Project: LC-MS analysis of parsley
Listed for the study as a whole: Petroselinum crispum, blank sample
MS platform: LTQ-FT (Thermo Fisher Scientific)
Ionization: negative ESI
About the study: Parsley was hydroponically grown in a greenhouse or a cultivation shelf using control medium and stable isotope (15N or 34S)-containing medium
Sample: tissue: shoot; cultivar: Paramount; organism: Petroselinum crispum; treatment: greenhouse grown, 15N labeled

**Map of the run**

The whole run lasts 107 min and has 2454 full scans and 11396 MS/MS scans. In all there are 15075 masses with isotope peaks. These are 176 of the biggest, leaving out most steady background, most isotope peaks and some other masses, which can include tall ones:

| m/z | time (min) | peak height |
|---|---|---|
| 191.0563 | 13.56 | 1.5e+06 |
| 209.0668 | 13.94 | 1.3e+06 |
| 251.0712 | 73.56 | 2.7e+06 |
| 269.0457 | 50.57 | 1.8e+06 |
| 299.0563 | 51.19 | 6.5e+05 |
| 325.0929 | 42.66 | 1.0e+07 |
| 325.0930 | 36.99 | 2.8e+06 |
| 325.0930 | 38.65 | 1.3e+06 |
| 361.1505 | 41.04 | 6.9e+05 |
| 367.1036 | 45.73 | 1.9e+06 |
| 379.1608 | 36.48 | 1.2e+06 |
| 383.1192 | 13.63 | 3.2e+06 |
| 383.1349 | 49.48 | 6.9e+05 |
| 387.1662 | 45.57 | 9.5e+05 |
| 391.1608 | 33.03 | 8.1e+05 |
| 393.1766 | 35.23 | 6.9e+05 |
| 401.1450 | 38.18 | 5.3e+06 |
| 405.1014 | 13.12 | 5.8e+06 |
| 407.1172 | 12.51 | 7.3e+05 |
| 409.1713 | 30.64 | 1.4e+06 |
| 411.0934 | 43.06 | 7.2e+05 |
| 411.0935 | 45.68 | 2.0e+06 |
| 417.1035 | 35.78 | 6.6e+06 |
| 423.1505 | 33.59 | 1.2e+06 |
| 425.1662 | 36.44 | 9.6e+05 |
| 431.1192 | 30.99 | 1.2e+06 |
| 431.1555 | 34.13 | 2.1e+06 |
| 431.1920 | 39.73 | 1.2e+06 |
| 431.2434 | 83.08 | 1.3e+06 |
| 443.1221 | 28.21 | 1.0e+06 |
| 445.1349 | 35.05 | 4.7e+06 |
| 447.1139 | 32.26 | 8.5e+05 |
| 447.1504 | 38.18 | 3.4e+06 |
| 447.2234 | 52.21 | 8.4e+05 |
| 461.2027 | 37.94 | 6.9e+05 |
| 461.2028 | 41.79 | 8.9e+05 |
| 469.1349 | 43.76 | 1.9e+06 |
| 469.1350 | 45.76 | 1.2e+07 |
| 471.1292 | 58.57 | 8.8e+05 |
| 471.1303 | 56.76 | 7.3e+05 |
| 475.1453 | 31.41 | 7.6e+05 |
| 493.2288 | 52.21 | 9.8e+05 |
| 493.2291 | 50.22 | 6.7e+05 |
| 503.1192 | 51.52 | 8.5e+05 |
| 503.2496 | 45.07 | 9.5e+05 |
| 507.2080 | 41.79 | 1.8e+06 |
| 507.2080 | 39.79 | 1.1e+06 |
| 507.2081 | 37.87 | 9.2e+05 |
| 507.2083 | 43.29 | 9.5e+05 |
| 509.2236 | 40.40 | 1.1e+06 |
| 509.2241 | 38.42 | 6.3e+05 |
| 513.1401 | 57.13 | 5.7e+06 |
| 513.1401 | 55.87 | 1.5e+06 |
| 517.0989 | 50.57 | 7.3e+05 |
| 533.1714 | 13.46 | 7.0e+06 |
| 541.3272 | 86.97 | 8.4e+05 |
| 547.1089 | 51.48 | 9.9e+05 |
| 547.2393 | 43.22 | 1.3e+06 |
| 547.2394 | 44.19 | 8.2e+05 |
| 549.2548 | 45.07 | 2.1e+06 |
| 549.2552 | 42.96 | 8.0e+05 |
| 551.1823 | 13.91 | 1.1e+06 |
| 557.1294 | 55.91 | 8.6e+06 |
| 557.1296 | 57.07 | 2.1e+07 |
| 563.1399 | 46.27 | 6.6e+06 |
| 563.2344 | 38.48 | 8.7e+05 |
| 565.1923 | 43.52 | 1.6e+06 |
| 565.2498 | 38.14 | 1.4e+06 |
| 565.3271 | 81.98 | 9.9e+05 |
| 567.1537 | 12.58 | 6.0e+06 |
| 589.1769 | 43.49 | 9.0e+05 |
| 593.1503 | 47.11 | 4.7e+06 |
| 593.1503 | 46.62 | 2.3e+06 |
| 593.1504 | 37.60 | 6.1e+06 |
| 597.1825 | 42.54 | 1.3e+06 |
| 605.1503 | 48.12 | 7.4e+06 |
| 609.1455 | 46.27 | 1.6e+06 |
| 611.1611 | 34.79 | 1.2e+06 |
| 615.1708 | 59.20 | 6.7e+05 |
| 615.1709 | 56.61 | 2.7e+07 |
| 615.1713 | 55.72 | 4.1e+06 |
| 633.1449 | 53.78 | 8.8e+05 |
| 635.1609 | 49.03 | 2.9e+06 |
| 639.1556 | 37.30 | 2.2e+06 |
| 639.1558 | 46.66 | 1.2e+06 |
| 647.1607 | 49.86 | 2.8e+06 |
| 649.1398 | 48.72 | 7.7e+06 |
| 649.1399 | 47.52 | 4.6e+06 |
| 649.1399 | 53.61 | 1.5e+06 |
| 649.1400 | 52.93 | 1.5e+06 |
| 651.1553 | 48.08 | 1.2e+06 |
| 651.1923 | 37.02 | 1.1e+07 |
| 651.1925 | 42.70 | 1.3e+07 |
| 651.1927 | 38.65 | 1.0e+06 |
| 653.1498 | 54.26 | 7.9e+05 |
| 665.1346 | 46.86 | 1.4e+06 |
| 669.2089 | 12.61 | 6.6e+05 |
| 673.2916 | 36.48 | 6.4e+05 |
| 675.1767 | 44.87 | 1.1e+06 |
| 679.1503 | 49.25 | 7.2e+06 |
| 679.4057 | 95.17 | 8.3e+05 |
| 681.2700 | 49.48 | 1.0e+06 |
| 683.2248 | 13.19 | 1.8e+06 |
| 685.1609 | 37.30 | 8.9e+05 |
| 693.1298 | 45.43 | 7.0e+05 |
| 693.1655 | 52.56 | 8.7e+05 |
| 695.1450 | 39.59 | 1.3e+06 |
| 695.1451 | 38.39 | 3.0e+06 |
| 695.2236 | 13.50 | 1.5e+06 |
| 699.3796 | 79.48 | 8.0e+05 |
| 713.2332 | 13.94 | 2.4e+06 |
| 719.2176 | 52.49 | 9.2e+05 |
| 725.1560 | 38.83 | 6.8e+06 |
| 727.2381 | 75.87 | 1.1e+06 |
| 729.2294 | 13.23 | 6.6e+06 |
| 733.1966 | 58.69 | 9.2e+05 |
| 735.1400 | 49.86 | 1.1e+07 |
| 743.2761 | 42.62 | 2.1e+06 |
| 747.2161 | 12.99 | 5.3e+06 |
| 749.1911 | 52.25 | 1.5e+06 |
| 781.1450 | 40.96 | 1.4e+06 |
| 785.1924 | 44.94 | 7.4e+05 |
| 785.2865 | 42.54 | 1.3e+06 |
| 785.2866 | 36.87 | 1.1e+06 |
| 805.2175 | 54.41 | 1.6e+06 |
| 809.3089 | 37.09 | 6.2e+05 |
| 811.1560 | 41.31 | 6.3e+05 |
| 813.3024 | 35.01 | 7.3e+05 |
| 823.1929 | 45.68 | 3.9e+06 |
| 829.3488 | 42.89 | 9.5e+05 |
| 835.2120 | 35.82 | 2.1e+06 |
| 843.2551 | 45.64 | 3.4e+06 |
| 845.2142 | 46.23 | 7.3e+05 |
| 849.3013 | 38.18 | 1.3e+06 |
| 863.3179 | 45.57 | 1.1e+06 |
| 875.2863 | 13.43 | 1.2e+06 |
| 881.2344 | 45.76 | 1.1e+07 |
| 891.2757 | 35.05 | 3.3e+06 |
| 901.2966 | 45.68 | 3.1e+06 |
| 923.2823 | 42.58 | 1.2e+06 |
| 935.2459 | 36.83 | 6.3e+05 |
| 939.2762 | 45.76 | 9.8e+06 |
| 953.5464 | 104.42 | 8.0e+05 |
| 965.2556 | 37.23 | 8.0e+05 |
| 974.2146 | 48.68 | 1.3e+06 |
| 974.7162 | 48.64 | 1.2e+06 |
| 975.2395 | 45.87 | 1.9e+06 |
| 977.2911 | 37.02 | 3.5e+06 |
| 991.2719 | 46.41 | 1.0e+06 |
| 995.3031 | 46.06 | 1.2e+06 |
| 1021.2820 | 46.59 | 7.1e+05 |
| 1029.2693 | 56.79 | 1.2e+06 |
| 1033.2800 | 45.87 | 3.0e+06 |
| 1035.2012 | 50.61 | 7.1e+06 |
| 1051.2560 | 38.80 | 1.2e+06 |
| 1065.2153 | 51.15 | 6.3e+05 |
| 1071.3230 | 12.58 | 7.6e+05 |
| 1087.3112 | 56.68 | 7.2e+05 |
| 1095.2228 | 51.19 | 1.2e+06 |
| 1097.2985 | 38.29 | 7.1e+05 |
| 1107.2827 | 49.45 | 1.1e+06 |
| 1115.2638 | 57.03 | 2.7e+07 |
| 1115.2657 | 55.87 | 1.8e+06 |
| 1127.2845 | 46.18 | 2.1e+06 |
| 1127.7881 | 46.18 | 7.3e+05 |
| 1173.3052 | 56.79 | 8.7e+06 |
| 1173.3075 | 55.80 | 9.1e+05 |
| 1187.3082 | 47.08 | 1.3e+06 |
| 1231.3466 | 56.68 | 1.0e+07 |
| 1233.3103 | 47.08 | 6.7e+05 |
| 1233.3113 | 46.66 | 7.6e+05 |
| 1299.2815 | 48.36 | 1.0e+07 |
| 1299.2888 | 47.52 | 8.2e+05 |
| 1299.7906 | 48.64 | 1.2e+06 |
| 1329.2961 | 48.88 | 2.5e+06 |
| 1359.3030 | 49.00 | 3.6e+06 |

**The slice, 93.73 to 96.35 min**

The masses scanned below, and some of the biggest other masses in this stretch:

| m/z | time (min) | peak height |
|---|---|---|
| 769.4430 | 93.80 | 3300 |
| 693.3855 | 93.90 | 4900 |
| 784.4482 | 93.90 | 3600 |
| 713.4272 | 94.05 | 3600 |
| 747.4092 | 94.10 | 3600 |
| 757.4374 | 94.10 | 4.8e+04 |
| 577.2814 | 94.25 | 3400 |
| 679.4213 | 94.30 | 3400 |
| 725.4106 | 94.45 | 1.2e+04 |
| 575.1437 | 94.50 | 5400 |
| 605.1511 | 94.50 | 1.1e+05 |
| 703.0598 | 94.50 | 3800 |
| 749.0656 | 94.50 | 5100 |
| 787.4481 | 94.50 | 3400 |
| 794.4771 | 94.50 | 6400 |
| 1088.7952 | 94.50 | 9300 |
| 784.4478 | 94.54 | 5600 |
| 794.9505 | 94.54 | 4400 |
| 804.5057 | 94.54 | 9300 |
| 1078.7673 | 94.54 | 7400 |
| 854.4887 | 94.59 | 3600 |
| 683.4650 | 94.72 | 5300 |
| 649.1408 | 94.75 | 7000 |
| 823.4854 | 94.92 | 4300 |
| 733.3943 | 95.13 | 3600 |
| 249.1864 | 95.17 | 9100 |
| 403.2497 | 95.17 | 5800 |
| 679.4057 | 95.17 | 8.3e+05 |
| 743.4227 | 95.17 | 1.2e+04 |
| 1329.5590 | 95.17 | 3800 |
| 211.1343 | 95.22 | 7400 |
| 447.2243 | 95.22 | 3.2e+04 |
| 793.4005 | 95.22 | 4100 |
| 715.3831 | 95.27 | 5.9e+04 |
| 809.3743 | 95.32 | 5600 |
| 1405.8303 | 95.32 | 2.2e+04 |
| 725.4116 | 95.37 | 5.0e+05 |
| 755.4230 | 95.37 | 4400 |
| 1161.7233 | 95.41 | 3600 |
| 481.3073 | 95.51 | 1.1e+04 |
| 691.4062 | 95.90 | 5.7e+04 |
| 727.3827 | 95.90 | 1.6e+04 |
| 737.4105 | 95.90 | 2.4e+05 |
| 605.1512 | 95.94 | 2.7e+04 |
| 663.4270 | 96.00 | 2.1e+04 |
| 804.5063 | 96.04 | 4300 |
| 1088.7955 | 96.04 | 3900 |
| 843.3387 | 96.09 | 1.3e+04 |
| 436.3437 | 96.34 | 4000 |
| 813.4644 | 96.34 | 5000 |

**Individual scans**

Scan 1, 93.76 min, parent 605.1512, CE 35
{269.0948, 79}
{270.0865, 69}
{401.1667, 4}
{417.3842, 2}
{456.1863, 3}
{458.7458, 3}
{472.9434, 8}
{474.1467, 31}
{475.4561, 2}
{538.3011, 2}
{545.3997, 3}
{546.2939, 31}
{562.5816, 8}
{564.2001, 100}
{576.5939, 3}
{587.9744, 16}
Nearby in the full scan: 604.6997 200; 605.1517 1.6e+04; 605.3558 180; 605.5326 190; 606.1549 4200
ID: Tentative composition C28H29O15-. This scan alone may not settle the call. Some main peaks are unassigned, so the spectrum may be mixed.

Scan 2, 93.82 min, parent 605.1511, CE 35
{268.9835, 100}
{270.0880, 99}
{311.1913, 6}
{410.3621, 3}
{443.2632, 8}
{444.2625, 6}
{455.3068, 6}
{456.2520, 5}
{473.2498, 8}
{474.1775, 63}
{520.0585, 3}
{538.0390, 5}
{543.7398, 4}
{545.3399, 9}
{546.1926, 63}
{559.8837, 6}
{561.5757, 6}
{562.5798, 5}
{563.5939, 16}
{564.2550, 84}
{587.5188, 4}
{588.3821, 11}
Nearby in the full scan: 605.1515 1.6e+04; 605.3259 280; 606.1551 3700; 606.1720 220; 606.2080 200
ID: Tentative composition C28H29O15-. This scan alone may not settle the call. Some main peaks are unassigned, so the spectrum may be mixed.

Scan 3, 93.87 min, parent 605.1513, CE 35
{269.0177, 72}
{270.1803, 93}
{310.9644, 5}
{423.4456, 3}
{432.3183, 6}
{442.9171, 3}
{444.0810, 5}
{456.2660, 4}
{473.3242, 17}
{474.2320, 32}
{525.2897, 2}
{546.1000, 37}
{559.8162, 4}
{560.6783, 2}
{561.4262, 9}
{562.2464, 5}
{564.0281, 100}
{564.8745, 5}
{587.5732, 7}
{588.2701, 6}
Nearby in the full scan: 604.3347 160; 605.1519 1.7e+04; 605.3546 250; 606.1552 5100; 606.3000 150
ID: Tentative composition C28H29O15-. This scan alone may not settle the call. Some main peaks are unassigned, so the spectrum may be mixed.

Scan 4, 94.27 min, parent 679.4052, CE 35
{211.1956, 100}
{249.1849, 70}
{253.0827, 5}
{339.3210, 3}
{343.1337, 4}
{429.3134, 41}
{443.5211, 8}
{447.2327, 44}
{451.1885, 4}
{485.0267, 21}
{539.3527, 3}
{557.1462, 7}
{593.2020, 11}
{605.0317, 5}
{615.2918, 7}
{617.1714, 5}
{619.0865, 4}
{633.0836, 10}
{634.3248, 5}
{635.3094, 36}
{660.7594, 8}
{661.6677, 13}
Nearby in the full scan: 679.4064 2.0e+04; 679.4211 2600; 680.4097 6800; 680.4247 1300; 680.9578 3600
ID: Tentative composition C37H59O11-. Some main peaks are unassigned, so the spectrum may be mixed.

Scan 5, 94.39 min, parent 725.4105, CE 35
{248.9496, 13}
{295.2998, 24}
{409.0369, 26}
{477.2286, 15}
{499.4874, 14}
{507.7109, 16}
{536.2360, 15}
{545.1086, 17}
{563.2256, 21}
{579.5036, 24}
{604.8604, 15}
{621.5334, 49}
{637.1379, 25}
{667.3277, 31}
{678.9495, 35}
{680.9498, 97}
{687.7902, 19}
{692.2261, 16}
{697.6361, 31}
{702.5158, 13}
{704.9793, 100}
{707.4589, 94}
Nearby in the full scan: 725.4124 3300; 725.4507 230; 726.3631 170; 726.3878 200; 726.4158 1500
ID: Tentative composition C38H61O13-. Some main peaks are unassigned, so the spectrum may be mixed.

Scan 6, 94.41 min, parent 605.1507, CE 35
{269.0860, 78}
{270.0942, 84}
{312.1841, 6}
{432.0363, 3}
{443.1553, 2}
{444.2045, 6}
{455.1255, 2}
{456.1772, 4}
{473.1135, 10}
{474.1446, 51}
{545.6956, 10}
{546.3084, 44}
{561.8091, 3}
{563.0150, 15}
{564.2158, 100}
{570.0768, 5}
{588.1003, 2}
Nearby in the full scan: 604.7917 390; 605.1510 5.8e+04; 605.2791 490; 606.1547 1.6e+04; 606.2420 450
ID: Tentative composition C28H29O15-. This scan alone may not settle the call. Some main peaks are unassigned, so the spectrum may be mixed.

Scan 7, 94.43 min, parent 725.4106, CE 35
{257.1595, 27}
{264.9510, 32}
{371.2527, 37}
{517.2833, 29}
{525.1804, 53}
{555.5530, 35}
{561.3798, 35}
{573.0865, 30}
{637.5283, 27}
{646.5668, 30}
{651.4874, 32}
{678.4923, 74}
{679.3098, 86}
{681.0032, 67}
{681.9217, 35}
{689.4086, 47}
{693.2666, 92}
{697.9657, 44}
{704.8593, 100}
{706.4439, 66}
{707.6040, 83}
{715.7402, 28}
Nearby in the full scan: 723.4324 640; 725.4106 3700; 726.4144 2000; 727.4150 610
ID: Tentative composition C38H61O13-. Some main peaks are unassigned, so the spectrum may be mixed.

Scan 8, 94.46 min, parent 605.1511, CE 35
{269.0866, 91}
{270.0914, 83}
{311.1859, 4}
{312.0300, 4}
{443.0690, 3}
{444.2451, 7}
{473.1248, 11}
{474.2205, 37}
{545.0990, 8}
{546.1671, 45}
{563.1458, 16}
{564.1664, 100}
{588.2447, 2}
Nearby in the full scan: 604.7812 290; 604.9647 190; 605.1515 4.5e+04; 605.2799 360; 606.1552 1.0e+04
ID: Tentative composition C28H29O15-. This scan alone may not settle the call.

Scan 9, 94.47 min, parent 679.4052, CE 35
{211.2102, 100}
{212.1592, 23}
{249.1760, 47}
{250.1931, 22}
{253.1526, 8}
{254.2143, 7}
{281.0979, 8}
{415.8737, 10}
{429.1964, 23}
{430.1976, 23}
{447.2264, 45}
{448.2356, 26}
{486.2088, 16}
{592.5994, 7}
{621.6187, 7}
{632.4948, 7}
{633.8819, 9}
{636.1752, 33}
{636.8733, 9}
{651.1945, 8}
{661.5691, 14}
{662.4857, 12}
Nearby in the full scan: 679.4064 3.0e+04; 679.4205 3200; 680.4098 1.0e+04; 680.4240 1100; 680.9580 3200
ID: Tentative composition C37H59O11-. This ion alone may not settle the call. Some main peaks are unassigned, so the spectrum may be mixed.

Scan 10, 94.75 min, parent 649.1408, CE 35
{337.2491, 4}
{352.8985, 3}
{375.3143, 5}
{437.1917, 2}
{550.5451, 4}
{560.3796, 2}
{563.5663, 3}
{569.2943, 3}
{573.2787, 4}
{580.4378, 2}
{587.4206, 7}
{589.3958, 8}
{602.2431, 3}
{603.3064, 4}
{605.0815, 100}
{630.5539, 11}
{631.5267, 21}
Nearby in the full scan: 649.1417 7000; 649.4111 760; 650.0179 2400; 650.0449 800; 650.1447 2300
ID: Tentative composition C29H29O17-.

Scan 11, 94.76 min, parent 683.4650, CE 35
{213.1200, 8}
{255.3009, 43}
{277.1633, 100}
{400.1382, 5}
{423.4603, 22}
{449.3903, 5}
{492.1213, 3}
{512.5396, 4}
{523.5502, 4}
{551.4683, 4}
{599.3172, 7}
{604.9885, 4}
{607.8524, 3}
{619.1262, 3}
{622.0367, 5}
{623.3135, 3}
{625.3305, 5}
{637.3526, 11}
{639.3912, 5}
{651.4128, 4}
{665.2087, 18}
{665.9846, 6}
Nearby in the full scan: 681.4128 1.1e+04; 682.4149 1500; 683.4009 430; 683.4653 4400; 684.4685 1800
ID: Tentative composition C38H68O8P-. This scan alone may not settle the call.

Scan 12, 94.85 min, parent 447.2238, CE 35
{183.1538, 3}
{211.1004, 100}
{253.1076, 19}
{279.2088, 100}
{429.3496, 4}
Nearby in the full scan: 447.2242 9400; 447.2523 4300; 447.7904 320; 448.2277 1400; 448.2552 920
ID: Tentative formulas, best first: C22H31N4O6- 0.09.

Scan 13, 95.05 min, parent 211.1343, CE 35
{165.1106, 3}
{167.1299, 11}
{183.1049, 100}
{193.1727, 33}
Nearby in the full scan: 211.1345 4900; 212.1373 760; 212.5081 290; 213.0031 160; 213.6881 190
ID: Tentative composition C12H19O3-. This scan alone may not settle the call. Some main peaks are unassigned, so the spectrum may be mixed.

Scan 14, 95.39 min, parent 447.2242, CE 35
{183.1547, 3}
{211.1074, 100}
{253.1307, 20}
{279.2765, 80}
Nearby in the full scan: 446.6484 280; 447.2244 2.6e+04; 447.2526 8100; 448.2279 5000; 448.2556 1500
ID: Ion formula C21H35O10-; adduct and structure open. This scan alone may not settle the call. Some main peaks are unassigned, so the spectrum may be mixed.

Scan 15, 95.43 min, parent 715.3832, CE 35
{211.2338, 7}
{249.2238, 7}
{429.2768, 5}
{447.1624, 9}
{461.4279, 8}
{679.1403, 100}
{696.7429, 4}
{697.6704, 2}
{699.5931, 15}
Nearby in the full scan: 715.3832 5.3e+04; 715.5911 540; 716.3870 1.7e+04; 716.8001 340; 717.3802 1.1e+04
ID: This mass peaks at the same time as that of scan 4, and the two masses fit one molecule, C37H60O11, as [M-H]- there and [M+Cl]- here. That would make the ion C37H60ClO11-.

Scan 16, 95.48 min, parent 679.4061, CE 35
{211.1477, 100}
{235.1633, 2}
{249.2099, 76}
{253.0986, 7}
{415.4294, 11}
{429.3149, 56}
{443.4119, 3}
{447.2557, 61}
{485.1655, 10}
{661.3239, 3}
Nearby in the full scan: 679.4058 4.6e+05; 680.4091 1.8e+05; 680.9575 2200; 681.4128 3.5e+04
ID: Tentative composition C37H59O11-. This scan alone may not settle the call.

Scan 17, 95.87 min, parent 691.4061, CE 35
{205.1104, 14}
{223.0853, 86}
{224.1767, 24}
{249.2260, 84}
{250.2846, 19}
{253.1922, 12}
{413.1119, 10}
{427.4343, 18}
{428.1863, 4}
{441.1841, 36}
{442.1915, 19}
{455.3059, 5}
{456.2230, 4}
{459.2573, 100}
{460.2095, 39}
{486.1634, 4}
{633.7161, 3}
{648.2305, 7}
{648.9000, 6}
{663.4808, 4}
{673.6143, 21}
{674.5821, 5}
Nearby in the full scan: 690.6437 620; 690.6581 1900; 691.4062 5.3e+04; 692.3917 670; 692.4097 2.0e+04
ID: Tentative composition C38H59O11-. This scan alone may not settle the call. Some main peaks are unassigned, so the spectrum may be mixed.

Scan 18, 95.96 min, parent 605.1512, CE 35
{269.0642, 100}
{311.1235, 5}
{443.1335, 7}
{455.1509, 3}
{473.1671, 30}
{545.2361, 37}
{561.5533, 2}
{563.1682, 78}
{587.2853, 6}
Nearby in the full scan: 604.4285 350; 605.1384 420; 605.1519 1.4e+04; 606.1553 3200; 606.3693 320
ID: Tentative composition C28H29O15-. This scan alone may not settle the call. Some main peaks are unassigned, so the spectrum may be mixed.

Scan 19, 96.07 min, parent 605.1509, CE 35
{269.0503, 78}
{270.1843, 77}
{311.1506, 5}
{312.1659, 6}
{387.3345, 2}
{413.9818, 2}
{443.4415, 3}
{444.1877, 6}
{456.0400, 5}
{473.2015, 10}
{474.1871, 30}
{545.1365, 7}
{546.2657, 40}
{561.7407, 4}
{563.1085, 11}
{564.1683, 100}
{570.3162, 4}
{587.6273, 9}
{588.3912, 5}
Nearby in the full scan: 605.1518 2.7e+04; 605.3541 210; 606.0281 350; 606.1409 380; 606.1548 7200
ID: Tentative composition C28H29O15-. Some main peaks are unassigned, so the spectrum may be mixed.

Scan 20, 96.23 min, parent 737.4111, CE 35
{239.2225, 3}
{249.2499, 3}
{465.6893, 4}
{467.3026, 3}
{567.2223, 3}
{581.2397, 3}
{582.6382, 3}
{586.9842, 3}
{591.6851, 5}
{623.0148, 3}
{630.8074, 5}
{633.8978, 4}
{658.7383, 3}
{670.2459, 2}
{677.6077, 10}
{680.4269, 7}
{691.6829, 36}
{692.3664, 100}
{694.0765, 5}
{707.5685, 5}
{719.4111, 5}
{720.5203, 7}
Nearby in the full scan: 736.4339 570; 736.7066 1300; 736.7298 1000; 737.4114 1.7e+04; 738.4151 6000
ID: This mass peaks at the same time as that of scan 17, and together they fit one molecule, C38H60O11, as [M-H]- there and [M+HCOO]- here. The ion is then C39H61O13-.

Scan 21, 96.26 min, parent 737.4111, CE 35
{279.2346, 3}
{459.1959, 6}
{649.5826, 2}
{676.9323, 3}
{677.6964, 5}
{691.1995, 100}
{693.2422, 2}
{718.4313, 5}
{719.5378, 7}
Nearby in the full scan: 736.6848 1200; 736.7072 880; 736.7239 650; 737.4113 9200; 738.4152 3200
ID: This mass peaks at the same time as that of scan 17, and together they fit one molecule, C38H60O11, as [M-H]- there and [M+HCOO]- here. That would make the ion C39H61O13-.

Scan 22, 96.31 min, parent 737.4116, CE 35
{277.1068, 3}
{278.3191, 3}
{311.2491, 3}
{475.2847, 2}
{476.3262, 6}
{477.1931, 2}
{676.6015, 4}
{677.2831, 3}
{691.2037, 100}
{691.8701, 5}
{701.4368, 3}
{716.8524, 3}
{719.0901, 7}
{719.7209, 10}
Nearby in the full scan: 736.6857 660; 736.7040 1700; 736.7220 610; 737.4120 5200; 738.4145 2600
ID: This mass peaks at the same time as that of scan 17, and the two masses fit one molecule, C38H60O11, as [M-H]- there and [M+HCOO]- here. So this ion is probably C39H61O13-.

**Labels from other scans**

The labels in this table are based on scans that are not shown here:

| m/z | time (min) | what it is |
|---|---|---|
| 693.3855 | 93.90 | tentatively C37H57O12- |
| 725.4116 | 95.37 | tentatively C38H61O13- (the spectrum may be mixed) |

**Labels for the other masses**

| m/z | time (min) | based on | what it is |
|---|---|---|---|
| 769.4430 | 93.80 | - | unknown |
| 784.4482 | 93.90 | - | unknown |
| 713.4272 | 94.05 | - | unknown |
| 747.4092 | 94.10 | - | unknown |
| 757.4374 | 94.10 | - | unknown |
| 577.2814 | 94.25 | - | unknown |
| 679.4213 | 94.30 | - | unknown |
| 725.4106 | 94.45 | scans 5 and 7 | tentatively C38H61O13- (the spectrum may be mixed) |
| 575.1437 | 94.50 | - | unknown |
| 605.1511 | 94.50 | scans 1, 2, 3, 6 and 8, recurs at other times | tentatively C28H29O15- (the spectrum may be mixed) (perhaps background, or a peak's tail) |
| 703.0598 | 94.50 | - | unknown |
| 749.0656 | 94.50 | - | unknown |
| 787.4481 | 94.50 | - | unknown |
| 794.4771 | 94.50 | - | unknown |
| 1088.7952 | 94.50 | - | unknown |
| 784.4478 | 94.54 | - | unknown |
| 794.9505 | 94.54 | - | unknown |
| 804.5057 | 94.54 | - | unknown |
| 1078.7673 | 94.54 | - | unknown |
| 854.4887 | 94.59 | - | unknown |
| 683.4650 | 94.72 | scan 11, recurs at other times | tentatively C38H68O8P- (perhaps background, or a peak's tail) |
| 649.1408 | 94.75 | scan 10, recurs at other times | tentatively C29H29O17- (perhaps background, or a peak's tail) |
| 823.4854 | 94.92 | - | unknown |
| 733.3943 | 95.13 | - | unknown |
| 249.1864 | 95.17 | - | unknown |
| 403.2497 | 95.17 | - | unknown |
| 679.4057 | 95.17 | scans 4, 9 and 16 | tentatively C37H59O11- (the spectrum may be mixed), which with 715.3831 and 793.4005 fits [M-H]- of C37H60O11 |
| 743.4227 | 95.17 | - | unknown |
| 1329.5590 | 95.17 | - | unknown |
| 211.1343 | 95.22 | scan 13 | tentatively C12H19O3- (the spectrum may be mixed) |
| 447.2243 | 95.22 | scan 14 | probably C21H35O10- (the spectrum may be mixed) |
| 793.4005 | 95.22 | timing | probably [M+CF3COO]- of the molecule that gives 679.4057 (tentatively C37H60O11) |
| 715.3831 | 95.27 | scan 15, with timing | probably [M+Cl]- of the molecule that gives 679.4057 (tentatively C37H60O11) |
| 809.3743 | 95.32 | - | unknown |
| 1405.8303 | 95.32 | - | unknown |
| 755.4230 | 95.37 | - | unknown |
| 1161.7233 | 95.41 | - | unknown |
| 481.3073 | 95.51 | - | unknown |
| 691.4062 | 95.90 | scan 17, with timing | probably [M-H]- of the molecule that gives 737.4105 (tentatively C38H60O11) |
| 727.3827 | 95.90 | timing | probably [M+Cl]- of the molecule that gives 737.4105 (tentatively C38H60O11) |
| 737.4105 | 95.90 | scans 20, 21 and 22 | tentatively C39H61O13- (the spectrum may be mixed), which with 691.4062 and 727.3827 fits [M+HCOO]- of C38H60O11 |
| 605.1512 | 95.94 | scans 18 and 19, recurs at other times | tentatively C28H29O15- (the spectrum may be mixed) (perhaps background, or a peak's tail) |
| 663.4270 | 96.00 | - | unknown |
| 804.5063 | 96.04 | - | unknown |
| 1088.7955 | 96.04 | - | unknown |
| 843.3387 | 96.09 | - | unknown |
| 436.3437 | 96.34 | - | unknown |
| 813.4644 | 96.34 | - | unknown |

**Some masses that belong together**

- At 95.17 min, 3 masses probably come from one molecule, C37H60O11: 679.4057 [M-H]-, 715.3831 [M+Cl]- and 793.4005 [M+CF3COO]-.
- At 95.90 min, 3 masses probably come from one molecule, C38H60O11: 737.4105 [M+HCOO]-, 691.4062 [M-H]- and 727.3827 [M+Cl]-.